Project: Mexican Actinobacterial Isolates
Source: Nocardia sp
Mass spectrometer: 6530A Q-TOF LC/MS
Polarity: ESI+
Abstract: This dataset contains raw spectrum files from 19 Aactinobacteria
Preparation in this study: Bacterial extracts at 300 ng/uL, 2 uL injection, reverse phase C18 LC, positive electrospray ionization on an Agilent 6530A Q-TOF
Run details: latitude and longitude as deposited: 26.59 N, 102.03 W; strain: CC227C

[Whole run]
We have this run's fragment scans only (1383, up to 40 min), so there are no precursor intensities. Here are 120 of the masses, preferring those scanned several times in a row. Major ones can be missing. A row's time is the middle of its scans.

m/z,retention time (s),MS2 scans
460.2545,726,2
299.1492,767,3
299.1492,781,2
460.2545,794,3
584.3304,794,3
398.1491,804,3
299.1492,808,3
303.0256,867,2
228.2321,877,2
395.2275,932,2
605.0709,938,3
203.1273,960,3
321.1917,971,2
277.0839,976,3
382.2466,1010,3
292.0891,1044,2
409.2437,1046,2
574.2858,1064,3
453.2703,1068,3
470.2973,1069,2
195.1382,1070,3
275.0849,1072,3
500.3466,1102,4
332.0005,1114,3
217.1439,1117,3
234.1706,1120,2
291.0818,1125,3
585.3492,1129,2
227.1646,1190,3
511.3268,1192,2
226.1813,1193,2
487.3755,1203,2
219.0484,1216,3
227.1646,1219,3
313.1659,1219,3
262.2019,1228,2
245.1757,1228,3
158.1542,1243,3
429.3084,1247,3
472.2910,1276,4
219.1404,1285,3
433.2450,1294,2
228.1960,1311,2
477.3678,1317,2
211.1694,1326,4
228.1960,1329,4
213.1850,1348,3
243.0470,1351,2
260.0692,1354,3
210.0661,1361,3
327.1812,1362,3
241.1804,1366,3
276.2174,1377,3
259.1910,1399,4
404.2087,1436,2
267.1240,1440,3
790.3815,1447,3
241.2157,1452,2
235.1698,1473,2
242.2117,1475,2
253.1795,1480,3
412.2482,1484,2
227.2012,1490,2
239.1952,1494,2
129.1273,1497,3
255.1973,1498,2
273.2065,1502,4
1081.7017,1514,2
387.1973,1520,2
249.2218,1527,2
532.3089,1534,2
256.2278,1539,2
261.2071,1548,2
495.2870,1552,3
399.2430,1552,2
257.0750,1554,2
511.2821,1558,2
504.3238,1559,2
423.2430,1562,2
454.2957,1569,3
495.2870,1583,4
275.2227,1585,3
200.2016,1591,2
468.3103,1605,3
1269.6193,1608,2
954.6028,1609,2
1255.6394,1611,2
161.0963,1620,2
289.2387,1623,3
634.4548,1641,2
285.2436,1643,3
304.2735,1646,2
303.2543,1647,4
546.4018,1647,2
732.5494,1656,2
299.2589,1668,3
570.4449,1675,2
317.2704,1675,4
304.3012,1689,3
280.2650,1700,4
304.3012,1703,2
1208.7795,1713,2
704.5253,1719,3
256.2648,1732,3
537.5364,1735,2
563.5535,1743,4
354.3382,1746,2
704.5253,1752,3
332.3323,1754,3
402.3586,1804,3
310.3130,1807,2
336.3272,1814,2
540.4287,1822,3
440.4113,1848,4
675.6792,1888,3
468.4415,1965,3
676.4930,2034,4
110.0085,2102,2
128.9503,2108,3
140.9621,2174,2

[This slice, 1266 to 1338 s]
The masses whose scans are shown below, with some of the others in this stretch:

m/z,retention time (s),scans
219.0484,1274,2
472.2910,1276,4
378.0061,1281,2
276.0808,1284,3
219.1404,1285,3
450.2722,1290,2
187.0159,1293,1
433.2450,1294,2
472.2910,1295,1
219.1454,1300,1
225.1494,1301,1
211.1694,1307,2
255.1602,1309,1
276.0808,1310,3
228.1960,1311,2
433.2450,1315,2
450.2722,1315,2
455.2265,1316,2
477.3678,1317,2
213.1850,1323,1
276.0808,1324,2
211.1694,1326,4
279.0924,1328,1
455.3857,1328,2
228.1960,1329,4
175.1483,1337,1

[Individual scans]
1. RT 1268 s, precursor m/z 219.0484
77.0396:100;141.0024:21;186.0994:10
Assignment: [M+H]+ of C12H10O2S: Diphenylsulfone, O=S(=O)(c1ccccc1)c1ccccc1. Class: Benzene and substituted derivatives.
Ranked candidates for C12H10O2S [M+H]+: 93% Diphenylsulfone, O=S(=O)(c1ccccc1)c1ccccc1; 7% not listed
Assigned peaks: m/z 77.0396 C6H5+ phenyl

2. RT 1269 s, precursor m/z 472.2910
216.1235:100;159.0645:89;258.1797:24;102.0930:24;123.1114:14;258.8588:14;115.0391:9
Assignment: Low-mass fragments fit 102.0930 C5H12NO+. Ranked ion formulas (unconfirmed): C24H42NO8+, score 0.26.

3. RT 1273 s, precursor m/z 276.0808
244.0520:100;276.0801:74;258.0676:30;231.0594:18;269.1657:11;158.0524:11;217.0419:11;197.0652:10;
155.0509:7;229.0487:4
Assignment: [M+H]+ of C13H13N3O2S; a weak lead is Collismycin A, COc1cc(-c2ccccn2)nc(C=NO)c1SC or something close to it. Class: Pyridines and derivatives.
Ranked candidates for C13H13N3O2S [M+H]+: 34% Collismycin A, COc1cc(-c2ccccn2)nc(C=NO)c1SC; 66% not listed
Assigned peaks: m/z 217.0419 C11H9N2OS+; m/z 231.0594 C12H11N2OS+; m/z 244.0520 C12H10N3OS+; m/z 258.0676 C13H12N3OS+; m/z 276.0801 C13H14N3O2S+ (precursor)

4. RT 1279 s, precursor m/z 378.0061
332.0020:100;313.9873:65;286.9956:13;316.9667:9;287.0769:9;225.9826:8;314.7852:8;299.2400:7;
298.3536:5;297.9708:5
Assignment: Precursor loses CH2O2 to 332.0020, CH2O2 + H2O to 313.9873. Ranked ion formulas (unconfirmed): C10H8N3O13+, score 0.38.

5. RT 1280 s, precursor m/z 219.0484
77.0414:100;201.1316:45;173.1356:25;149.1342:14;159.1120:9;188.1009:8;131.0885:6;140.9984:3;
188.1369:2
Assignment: Tentative composition C12H11O2S+.

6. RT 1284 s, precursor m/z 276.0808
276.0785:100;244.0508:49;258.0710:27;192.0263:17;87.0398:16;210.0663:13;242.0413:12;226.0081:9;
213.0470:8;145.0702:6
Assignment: Likely Collismycin A, COc1cc(-c2ccccn2)nc(C=NO)c1SC (C13H13N3O2S, [M+H]+).
Ranked candidates for C13H13N3O2S [M+H]+: 82% Collismycin A, COc1cc(-c2ccccn2)nc(C=NO)c1SC; 18% not listed
Assigned peaks: m/z 210.0663 C12H8N3O+; m/z 213.0470 C12H9N2S+; m/z 244.0508 C12H10N3OS+; m/z 258.0710 C13H12N3OS+; m/z 276.0785 C13H14N3O2S+ (precursor)

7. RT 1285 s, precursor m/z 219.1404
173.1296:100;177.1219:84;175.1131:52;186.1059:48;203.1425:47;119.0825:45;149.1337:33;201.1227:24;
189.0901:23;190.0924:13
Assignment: Low-mass fragments fit 149.1337 C11H17+.

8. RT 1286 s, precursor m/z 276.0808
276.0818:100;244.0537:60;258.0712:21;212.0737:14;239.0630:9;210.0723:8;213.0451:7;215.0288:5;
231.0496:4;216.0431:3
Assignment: Likely Collismycin A, COc1cc(-c2ccccn2)nc(C=NO)c1SC (C13H13N3O2S, [M+H]+).
Ranked candidates for C13H13N3O2S [M+H]+: 81% Collismycin A, COc1cc(-c2ccccn2)nc(C=NO)c1SC; 19% not listed
Assigned peaks: m/z 215.0288 C11H7N2OS+; m/z 244.0537 C12H10N3OS+; m/z 258.0712 C13H12N3OS+; m/z 276.0818 C13H14N3O2S+ (precursor)

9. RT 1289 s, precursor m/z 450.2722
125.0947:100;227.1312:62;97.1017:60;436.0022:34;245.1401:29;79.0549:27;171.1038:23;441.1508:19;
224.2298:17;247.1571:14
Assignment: Composition C21H40NO9+; not identified further.
Assigned peaks: m/z 79.0549 C6H7+; m/z 97.1017 C7H13+; m/z 125.0947 C8H13O+

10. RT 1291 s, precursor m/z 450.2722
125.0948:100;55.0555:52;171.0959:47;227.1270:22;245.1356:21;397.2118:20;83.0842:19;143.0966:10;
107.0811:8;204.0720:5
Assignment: Tentative composition C21H40NO9+.
Assigned peaks: m/z 55.0555 C4H7+; m/z 83.0842 C6H11+; m/z 125.0948 C8H13O+; m/z 227.1270 C12H19O4+; m/z 245.1356 C12H21O5+

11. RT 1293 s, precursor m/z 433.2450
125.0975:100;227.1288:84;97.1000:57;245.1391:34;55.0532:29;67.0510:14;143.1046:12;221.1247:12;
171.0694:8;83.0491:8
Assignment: Tentative composition C21H37O9+.
Assigned peaks: m/z 55.0532 C4H7+; m/z 83.0491 C5H7O+; m/z 97.1000 C7H13+; m/z 125.0975 C8H13O+; m/z 143.1046 C8H15O2+; m/z 227.1288 C12H19O4+; m/z 245.1391 C12H21O5+

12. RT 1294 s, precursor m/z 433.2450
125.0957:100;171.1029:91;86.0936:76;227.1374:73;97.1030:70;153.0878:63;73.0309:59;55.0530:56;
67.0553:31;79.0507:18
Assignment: Composition C21H37O9+; not identified further. A better scan would help confirm this. Some main peaks are unassigned, so the spectrum may be mixed.

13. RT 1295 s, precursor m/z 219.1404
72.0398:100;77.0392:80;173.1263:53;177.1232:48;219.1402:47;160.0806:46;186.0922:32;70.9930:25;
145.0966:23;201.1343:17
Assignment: Tentative composition C14H19O2+. A better scan would help confirm this. Some main peaks are unassigned, so the spectrum may be mixed.

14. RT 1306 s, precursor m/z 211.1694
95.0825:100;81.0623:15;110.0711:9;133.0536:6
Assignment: Tentative composition C13H23O2+. Some main peaks are unassigned, so the spectrum may be mixed.

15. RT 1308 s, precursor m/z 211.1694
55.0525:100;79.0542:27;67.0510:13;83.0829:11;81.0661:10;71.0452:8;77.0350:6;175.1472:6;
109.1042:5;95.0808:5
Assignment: Composition C13H23O2+; not identified further.
Assigned peaks: m/z 55.0525 C4H7+; m/z 79.0542 C6H7+; m/z 175.1472 C13H19+

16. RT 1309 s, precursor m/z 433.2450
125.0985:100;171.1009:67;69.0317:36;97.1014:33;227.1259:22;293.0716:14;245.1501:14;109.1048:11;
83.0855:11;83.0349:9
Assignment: Tentative composition C21H37O9+. Another ion of the same compound would help confirm this.
Assigned peaks: m/z 69.0317 C4H5O+; m/z 83.0855 C6H11+; m/z 97.1014 C7H13+; m/z 171.1009 C9H15O3+; m/z 227.1259 C12H19O4+

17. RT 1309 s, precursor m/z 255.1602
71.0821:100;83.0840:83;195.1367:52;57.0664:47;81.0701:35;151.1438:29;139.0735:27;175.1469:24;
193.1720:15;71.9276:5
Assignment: Precursor loses C2H4O2 to 195.1367. Low-mass fragments fit 83.0840 C6H11+.

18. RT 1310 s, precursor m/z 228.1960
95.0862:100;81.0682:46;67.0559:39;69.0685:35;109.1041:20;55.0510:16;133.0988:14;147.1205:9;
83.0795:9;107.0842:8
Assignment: Composition C13H26NO2+; not identified further.
Assigned peaks: m/z 67.0559 C5H7+; m/z 69.0685 C5H9+; m/z 81.0682 C6H9+; m/z 95.0862 C7H11+; m/z 107.0842 C8H11+

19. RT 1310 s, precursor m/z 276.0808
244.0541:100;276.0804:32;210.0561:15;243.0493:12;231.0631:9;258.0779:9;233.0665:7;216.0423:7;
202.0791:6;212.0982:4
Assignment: Likely Collismycin A, COc1cc(-c2ccccn2)nc(C=NO)c1SC (C13H13N3O2S, [M+H]+).
Ranked candidates for C13H13N3O2S [M+H]+: 81% Collismycin A, COc1cc(-c2ccccn2)nc(C=NO)c1SC; 19% not listed
Assigned peaks: m/z 244.0541 C12H10N3OS+; m/z 276.0804 C13H14N3O2S+ (precursor)

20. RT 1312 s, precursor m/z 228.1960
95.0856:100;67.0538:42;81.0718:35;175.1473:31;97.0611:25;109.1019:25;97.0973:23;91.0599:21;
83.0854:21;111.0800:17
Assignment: Composition C13H26NO2+; not identified further.
Assigned peaks: m/z 67.0538 C5H7+; m/z 83.0854 C6H11+; m/z 95.0856 C7H11+; m/z 109.1019 C8H13+; m/z 111.0800 C7H11O+; m/z 175.1473 C13H19+

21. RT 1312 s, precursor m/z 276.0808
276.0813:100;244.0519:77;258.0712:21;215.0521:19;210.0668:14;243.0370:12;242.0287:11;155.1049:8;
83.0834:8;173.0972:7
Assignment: Tentatively Collismycin A, COc1cc(-c2ccccn2)nc(C=NO)c1SC (C13H13N3O2S, [M+H]+). Class: Pyridines and derivatives.
Ranked candidates for C13H13N3O2S [M+H]+: 67% Collismycin A, COc1cc(-c2ccccn2)nc(C=NO)c1SC; 33% not listed
Assigned peaks: m/z 173.0972 C12H13O+; m/z 244.0519 C12H10N3OS+; m/z 258.0712 C13H12N3OS+; m/z 276.0813 C13H14N3O2S+ (precursor)

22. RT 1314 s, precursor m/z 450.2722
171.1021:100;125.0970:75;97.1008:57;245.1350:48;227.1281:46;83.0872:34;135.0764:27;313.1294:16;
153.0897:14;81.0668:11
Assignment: Tentative composition C21H40NO9+.
Assigned peaks: m/z 83.0872 C6H11+; m/z 97.1008 C7H13+; m/z 125.0970 C8H13O+; m/z 153.0897 C9H13O2+; m/z 171.1021 C9H15O3+; m/z 227.1281 C12H19O4+; m/z 245.1350 C19H17+

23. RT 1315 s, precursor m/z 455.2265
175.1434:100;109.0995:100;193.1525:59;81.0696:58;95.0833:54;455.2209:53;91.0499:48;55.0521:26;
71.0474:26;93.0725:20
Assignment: Tentative composition C21H36NaO9+.
Assigned peaks: m/z 71.0474 C4H7O+; m/z 81.0696 C6H9+; m/z 455.2209 C21H36NaO9+ (precursor)

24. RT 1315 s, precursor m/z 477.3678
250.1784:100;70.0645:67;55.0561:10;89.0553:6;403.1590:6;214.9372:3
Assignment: Low-mass fragments fit 70.0645 C4H8N+, 55.0561 C4H7+. Ranked ion formulas (unconfirmed): C28H49N2O4+, score 0.28.

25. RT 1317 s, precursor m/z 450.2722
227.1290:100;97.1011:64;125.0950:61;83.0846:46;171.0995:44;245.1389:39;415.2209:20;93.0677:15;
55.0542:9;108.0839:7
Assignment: Tentative composition C21H40NO9+.
Assigned peaks: m/z 55.0542 C4H7+; m/z 83.0846 C6H11+; m/z 97.1011 C7H13+; m/z 125.0950 C8H13O+; m/z 171.0995 C9H15O3+; m/z 227.1290 C12H19O4+; m/z 245.1389 C12H21O5+

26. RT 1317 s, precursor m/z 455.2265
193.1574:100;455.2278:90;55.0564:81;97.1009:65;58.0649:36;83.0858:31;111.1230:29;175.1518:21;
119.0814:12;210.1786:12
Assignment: Tentative composition C21H36NaO9+.
Assigned peaks: m/z 83.0858 C6H11+; m/z 97.1009 C7H13+; m/z 455.2278 C21H36NaO9+ (precursor)

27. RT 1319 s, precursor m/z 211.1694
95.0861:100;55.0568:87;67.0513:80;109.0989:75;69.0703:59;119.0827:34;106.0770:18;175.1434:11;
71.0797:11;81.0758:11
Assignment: Composition C13H23O2+; not identified further. A better scan would help confirm this. Some main peaks are unassigned, so the spectrum may be mixed.

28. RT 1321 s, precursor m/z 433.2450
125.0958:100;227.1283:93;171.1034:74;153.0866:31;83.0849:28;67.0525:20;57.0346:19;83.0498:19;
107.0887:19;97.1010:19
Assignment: Tentative composition C21H37O9+.
Assigned peaks: m/z 57.0346 C3H5O+; m/z 67.0525 C5H7+; m/z 83.0498 C5H7O+; m/z 83.0849 C6H11+; m/z 97.1010 C7H13+; m/z 125.0958 C8H13O+; m/z 227.1283 C12H19O4+

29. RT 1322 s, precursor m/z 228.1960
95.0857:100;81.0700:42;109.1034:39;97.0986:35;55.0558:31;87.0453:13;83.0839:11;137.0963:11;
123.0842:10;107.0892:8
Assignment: Composition C13H26NO2+; not identified further.
Assigned peaks: m/z 55.0558 C4H7+; m/z 81.0700 C6H9+; m/z 83.0839 C6H11+; m/z 87.0453 C4H7O2+; m/z 95.0857 C7H11+

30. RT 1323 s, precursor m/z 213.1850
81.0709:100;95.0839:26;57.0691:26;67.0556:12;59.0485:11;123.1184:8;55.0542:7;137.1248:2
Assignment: Composition C13H25O2+; not identified further.
Assigned peaks: m/z 55.0542 C4H7+; m/z 57.0691 C4H9+; m/z 59.0485 C3H7O+; m/z 67.0556 C5H7+; m/z 81.0709 C6H9+; m/z 95.0839 C7H11+; m/z 123.1184 C9H15+

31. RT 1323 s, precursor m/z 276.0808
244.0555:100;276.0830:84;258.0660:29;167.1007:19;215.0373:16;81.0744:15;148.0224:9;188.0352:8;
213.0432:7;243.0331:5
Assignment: Likely Collismycin A, COc1cc(-c2ccccn2)nc(C=NO)c1SC (C13H13N3O2S, [M+H]+).
Ranked candidates for C13H13N3O2S [M+H]+: 81% Collismycin A, COc1cc(-c2ccccn2)nc(C=NO)c1SC; 19% not listed
Assigned peaks: m/z 148.0224 C8H6NS+; m/z 244.0555 C12H10N3OS+

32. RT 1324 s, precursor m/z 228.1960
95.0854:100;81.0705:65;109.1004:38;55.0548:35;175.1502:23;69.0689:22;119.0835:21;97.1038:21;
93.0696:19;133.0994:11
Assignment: Composition C13H26NO2+; not identified further.
Assigned peaks: m/z 55.0548 C4H7+; m/z 69.0689 C5H9+; m/z 81.0705 C6H9+; m/z 93.0696 C7H9+; m/z 95.0854 C7H11+; m/z 109.1004 C8H13+; m/z 119.0835 C9H11+; m/z 133.0994 C10H13+

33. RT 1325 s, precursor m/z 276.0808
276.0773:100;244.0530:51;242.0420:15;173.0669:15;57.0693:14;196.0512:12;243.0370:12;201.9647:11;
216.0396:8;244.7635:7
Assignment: Likely Collismycin A, COc1cc(-c2ccccn2)nc(C=NO)c1SC (C13H13N3O2S, [M+H]+). A better scan would help confirm this.
Ranked candidates for C13H13N3O2S [M+H]+: 76% Collismycin A, COc1cc(-c2ccccn2)nc(C=NO)c1SC; 24% not listed
Assigned peaks: m/z 57.0693 C4H9+; m/z 196.0512 C11H6N3O+; m/z 244.0530 C12H10N3OS+; m/z 276.0773 C13H14N3O2S+ (precursor)

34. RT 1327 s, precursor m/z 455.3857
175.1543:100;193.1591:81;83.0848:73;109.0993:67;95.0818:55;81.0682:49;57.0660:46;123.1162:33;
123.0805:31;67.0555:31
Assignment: Low-mass fragments fit 83.0848 C6H11+, 67.0555 C5H7+.

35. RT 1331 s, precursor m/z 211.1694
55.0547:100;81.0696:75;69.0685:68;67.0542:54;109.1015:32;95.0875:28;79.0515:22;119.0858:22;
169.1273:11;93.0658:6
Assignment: Composition C13H23O2+; not identified further.
Assigned peaks: m/z 55.0547 C4H7+; m/z 67.0542 C5H7+; m/z 69.0685 C5H9+; m/z 81.0696 C6H9+; m/z 109.1015 C8H13+

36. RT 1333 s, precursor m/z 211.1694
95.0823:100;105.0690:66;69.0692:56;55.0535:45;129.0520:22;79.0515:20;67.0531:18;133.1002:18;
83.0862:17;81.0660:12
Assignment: Ion C13H23O2+, likely [M+H]+ of C13H22O2; structure open.
Assigned peaks: m/z 55.0535 C4H7+; m/z 67.0531 C5H7+; m/z 69.0692 C5H9+; m/z 83.0862 C6H11+; m/z 105.0690 C8H9+; m/z 133.1002 C10H13+

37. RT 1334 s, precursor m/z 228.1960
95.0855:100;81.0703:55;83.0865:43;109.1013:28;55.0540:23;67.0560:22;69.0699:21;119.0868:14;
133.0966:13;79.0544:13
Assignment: Elutes with scan 36, and the two masses fit one molecule, C13H22O2, as [M+H]+ there and [M+NH4]+ here. The ion is then C13H26NO2+.
Assigned peaks: m/z 55.0540 C4H7+; m/z 67.0560 C5H7+; m/z 69.0699 C5H9+; m/z 79.0544 C6H7+; m/z 81.0703 C6H9+; m/z 83.0865 C6H11+; m/z 95.0855 C7H11+; m/z 109.1013 C8H13+; m/z 119.0868 C9H11+

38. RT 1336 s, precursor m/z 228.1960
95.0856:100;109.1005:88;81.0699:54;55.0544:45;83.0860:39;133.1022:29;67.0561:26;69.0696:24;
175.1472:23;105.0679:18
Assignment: Elutes with scan 36, and the two masses fit one molecule, C13H22O2, as [M+H]+ there and [M+NH4]+ here. The ion is then C13H26NO2+.
Assigned peaks: m/z 55.0544 C4H7+; m/z 69.0696 C5H9+; m/z 81.0699 C6H9+; m/z 83.0860 C6H11+; m/z 95.0856 C7H11+; m/z 105.0679 C8H9+; m/z 109.1005 C8H13+; m/z 133.1022 C10H13+; m/z 175.1472 C13H19+

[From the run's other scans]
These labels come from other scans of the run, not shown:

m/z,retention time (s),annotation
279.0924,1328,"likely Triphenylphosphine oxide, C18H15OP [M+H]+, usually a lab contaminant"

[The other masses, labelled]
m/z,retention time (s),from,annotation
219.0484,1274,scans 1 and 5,"Diphenylsulfone, C12H10O2S [M+H]+, usually a lab contaminant"
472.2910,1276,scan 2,unlabelled
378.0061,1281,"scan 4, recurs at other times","unlabelled (perhaps background, or a peak's tail)"
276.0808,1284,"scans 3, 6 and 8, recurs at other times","likely Collismycin A, C13H13N3O2S [M+H]+ (perhaps background, or a peak's tail)"
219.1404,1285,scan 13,tentatively C14H19O2+ (the spectrum may be mixed)
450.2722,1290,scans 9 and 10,C21H40NO9+
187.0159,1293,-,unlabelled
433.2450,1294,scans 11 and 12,tentatively C21H37O9+
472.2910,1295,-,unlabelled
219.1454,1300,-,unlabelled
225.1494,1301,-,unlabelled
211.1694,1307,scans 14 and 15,tentatively C13H23O2+ (the spectrum may be mixed)
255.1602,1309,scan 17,unlabelled
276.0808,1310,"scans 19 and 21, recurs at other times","likely Collismycin A, C13H13N3O2S [M+H]+ (perhaps background, or a peak's tail)"
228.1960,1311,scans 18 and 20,C13H26NO2+
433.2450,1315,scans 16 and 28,tentatively C21H37O9+
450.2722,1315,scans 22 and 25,tentatively C21H40NO9+
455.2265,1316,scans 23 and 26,tentatively C21H36NaO9+
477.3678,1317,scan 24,unlabelled
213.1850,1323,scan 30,C13H25O2+
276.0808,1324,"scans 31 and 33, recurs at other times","likely Collismycin A, C13H13N3O2S [M+H]+ (perhaps background, or a peak's tail)"
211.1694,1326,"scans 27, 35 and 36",probably C13H22O2 [M+H]+
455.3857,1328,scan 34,unlabelled
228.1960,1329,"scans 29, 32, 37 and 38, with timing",probably [M+NH4]+ of the molecule that gives 211.1694 (C13H22O2)
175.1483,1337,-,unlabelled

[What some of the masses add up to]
- At 1326 s, 2 masses probably come from one molecule, C13H22O2: 211.1694 [M+H]+ and 228.1960 [M+NH4]+.